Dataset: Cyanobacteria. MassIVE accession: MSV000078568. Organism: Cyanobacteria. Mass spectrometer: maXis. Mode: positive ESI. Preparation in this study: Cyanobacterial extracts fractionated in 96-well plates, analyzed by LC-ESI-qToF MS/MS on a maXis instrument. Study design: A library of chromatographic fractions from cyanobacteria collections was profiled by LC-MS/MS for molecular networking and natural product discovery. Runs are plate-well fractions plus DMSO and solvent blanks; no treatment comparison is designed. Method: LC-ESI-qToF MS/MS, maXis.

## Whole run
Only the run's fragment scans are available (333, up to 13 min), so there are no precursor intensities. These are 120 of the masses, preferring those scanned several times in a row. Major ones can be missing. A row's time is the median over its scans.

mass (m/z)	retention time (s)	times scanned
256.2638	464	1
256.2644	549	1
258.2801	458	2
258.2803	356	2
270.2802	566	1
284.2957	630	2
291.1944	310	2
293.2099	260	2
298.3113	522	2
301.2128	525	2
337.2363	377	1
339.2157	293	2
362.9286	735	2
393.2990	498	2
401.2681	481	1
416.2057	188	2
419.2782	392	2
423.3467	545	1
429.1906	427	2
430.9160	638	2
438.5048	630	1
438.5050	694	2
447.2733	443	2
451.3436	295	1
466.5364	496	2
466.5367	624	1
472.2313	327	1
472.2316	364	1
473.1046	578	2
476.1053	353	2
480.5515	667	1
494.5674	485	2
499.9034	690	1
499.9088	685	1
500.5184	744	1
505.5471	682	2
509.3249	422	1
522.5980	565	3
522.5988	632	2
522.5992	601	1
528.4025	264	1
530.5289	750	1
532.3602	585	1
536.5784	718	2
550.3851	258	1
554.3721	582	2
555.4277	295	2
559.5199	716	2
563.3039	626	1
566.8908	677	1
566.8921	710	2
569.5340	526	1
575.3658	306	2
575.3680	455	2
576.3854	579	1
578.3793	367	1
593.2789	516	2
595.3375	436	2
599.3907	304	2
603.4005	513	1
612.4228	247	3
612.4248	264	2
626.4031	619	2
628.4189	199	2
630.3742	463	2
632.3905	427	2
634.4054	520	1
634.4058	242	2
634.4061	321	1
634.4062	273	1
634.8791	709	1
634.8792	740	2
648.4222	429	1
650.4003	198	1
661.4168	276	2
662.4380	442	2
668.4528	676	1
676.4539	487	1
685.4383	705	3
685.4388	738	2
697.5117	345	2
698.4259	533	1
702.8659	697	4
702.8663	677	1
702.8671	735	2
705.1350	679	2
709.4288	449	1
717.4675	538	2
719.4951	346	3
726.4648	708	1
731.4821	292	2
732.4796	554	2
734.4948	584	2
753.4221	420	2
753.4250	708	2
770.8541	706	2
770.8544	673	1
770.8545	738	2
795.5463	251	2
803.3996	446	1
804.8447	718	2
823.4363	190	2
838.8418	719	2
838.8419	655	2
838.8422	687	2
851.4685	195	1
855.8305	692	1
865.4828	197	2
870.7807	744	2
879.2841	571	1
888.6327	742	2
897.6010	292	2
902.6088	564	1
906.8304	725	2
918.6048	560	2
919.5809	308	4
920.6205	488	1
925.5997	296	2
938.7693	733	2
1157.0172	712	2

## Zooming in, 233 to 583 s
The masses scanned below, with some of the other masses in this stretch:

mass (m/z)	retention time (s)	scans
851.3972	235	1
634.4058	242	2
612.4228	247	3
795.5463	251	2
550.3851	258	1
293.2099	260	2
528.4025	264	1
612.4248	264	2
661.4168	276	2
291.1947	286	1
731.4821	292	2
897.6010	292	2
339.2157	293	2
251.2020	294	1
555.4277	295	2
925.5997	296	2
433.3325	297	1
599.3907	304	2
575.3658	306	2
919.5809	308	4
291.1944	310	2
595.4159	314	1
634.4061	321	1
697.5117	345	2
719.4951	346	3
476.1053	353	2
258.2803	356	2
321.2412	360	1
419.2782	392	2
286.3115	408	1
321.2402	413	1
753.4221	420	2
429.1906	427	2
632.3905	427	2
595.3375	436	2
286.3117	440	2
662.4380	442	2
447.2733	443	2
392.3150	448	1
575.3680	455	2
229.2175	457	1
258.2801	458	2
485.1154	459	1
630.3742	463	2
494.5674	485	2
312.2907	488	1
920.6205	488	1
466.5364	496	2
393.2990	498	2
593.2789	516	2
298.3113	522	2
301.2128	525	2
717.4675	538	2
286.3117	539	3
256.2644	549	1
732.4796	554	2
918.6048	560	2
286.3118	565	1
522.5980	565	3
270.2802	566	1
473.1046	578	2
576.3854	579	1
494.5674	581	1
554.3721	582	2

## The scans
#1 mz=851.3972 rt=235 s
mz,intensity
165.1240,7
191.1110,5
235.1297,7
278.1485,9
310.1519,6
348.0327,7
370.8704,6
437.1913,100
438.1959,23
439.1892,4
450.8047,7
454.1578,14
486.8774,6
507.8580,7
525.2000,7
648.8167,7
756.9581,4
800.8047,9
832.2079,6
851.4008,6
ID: Tentative composition C48H60NaO12+. A better scan would help confirm this. Confidence 0.77.
Peaks:
  165.1240: C9H18NaO+
  235.1297: C12H20NaO3+
  851.4008: C48H60NaO12+ (precursor)

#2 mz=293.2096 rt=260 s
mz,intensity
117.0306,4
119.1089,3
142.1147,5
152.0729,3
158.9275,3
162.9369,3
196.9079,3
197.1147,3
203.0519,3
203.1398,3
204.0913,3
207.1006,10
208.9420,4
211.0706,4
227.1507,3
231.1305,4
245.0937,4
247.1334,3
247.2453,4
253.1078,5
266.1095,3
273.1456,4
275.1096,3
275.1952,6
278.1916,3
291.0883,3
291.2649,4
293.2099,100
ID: Tentative composition C16H30NaO3+. This ion alone may not settle the call.

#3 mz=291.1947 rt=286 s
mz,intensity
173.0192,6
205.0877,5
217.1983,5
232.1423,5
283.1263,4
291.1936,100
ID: Tentative composition C18H27O3+. A better scan would help confirm this.

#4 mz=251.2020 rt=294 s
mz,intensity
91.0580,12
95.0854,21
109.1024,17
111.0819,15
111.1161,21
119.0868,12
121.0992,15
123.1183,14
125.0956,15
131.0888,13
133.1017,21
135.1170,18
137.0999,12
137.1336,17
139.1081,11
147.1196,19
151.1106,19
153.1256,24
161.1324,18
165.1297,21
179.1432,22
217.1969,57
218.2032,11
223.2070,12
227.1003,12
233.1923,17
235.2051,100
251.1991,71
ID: Tentative composition C16H27O2+.

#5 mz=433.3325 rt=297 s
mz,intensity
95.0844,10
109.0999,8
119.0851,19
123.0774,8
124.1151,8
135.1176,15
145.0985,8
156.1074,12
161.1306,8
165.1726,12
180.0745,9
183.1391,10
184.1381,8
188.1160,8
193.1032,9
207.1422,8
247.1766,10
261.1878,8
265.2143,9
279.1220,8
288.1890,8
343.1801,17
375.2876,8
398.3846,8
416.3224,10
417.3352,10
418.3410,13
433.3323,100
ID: Tentative composition C27H45O4+.

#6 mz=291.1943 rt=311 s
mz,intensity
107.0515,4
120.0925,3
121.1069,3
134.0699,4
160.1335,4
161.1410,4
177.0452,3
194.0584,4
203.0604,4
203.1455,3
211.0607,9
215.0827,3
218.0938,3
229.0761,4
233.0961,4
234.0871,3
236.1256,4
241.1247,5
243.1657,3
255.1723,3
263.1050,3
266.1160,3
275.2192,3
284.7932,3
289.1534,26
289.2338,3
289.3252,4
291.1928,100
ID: Tentative composition C16H28NaO3+. This ion alone may not settle the call.

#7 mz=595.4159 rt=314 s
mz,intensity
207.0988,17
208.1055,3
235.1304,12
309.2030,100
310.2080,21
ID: Tentative composition C32H60NaO8+. Confidence 0.78.
Peaks:
  207.0988: C10H16NaO3+

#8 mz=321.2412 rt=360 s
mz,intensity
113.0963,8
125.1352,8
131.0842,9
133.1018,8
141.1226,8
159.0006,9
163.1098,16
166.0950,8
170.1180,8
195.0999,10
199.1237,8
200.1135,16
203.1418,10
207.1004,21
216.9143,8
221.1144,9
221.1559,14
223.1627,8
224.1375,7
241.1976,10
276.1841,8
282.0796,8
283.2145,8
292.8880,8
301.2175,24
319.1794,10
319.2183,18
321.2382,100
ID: Tentative composition C20H33O3+.

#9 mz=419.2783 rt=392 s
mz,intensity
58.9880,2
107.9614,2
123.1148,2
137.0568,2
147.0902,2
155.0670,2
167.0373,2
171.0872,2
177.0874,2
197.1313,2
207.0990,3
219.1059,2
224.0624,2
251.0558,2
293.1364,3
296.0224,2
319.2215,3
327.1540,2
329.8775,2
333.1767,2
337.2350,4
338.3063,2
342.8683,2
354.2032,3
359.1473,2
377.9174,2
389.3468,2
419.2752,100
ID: Tentative composition C23H40NaO5+. This ion alone may not settle the call.

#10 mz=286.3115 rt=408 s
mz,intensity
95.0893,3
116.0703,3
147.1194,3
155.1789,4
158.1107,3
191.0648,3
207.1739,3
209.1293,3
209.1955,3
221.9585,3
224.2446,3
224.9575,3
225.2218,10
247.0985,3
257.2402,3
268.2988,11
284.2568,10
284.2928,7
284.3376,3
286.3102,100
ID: Tentative composition C18H40NO+. A better scan would help confirm this.

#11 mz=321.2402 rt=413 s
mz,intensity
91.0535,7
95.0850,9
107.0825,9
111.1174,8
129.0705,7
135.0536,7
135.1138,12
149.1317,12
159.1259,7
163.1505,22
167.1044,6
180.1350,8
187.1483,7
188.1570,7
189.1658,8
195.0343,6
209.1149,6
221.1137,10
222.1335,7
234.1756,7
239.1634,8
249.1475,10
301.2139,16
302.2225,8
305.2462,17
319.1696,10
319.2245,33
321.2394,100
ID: Tentative composition C20H33O3+. A better scan would help confirm this.

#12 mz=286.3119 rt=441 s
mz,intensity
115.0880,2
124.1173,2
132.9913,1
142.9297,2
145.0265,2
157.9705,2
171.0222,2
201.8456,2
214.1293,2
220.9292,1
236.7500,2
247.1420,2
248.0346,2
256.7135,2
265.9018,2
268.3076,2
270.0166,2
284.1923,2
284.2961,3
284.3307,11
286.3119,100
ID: Tentative composition C18H40NO+. A better scan would help confirm this.

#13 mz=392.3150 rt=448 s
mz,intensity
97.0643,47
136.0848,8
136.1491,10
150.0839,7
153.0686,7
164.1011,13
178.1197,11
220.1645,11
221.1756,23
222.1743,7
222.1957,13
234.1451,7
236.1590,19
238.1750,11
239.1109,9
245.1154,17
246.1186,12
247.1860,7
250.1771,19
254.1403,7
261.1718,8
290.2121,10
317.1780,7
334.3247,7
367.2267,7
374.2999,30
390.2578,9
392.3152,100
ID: Tentative composition C24H42NO3+. A better scan would help confirm this.

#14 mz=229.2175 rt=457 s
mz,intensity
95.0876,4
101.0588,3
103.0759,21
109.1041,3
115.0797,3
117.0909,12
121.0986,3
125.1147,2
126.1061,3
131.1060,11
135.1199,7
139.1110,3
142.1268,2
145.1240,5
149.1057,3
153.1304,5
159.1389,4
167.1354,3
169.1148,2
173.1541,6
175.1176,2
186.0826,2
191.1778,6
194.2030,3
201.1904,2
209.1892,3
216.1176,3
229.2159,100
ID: Tentative composition C14H29O2+.

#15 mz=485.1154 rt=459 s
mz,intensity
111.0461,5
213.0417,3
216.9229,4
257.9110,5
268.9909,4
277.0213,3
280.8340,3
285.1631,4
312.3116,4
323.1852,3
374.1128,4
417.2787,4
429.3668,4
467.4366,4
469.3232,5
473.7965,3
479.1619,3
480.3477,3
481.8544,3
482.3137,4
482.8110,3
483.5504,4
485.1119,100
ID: Tentative composition C23H21F3N2NaO3S+. This ion alone may not settle the call.

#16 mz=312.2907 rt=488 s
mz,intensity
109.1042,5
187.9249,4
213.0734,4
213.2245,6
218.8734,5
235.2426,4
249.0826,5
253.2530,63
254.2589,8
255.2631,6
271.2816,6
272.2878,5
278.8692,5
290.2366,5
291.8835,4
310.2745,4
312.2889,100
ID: Tentative composition C19H38NO2+. Confidence 0.55.
Peaks:
  235.2426: C17H31+ (loss of C2H7NO2)
  253.2530: C17H33O+ (loss of C2H5NO)
  312.2889: C19H38NO2+ (precursor)

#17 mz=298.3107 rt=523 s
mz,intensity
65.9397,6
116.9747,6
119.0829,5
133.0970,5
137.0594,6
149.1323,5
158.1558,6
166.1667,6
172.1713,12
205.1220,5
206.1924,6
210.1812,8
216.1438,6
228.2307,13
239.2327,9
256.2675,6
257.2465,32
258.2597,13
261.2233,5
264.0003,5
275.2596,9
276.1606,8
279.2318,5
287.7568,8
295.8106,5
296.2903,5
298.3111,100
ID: Tentative composition C19H40NO+.

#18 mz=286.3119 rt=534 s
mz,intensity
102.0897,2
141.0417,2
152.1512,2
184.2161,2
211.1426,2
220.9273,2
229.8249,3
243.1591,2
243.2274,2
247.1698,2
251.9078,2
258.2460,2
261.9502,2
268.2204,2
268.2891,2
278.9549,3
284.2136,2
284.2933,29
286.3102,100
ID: Ion formula C18H40NO+; adduct and structure open. A better scan would help confirm this.

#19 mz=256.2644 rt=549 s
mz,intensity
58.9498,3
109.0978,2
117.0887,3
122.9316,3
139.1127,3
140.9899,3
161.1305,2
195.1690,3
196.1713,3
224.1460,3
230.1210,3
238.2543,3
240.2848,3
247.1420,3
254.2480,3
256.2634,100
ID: Tentative composition C16H34NO+. A better scan would help confirm this.

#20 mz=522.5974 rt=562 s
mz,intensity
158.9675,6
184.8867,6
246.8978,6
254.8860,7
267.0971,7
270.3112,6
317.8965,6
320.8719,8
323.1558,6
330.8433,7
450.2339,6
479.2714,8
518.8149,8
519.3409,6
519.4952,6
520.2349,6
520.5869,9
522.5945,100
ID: Tentative composition C36H76N+.

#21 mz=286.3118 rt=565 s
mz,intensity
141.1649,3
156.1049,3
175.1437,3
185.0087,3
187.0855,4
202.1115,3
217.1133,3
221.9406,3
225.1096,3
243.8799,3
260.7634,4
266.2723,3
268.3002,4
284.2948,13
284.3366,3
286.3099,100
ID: Ion formula C18H40NO+; adduct and structure open. A better scan would help confirm this.

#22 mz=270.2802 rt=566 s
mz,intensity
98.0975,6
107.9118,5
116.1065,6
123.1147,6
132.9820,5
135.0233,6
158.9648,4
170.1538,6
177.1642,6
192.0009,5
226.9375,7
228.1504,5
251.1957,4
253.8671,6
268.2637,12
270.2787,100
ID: Tentative composition C17H36NO+. A better scan would help confirm this.

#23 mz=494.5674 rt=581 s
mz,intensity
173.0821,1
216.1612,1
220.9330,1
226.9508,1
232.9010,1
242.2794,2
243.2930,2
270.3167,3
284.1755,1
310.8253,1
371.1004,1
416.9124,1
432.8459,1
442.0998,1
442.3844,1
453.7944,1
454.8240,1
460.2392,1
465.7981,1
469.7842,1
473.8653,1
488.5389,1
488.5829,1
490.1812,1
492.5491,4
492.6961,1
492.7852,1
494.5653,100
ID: Tentative composition C34H72N+.

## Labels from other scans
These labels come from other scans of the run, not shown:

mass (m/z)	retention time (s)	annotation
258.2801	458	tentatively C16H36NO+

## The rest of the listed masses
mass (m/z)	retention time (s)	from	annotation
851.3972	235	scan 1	tentatively C48H60NaO12+
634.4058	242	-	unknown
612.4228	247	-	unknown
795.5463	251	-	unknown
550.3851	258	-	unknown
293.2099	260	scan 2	tentatively C16H30NaO3+
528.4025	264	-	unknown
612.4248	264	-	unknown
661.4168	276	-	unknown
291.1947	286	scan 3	tentatively C18H27O3+
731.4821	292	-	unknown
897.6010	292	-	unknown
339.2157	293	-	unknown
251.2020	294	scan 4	tentatively C16H27O2+
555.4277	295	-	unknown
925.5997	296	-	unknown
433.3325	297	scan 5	tentatively C27H45O4+
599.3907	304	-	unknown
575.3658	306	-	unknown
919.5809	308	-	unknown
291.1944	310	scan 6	tentatively C16H28NaO3+
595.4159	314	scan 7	tentatively C32H60NaO8+
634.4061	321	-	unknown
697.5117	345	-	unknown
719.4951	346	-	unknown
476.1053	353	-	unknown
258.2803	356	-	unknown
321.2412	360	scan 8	tentatively C20H33O3+
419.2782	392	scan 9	tentatively C23H40NaO5+
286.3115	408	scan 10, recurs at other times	tentatively C18H40NO+ (perhaps background, or a peak's tail)
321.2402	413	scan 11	tentatively C20H33O3+
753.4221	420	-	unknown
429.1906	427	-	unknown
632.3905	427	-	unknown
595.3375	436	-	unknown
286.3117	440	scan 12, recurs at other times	tentatively C18H40NO+ (perhaps background, or a peak's tail)
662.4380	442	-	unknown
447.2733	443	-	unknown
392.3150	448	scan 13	tentatively C24H42NO3+
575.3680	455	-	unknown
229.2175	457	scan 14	tentatively C14H29O2+
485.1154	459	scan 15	tentatively C23H21F3N2NaO3S+
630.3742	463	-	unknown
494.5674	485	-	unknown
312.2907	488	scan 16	tentatively C19H38NO2+
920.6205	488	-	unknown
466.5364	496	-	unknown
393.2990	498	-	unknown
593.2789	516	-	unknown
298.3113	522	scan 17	tentatively C19H40NO+
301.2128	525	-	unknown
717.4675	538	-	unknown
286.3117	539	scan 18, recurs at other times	probably C18H40NO+ (perhaps background, or a peak's tail)
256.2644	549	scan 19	tentatively C16H34NO+
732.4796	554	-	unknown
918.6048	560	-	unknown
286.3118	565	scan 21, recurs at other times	probably C18H40NO+ (perhaps background, or a peak's tail)
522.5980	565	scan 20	tentatively C36H76N+
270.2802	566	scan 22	tentatively C17H36NO+
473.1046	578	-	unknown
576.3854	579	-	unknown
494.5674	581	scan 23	tentatively C34H72N+
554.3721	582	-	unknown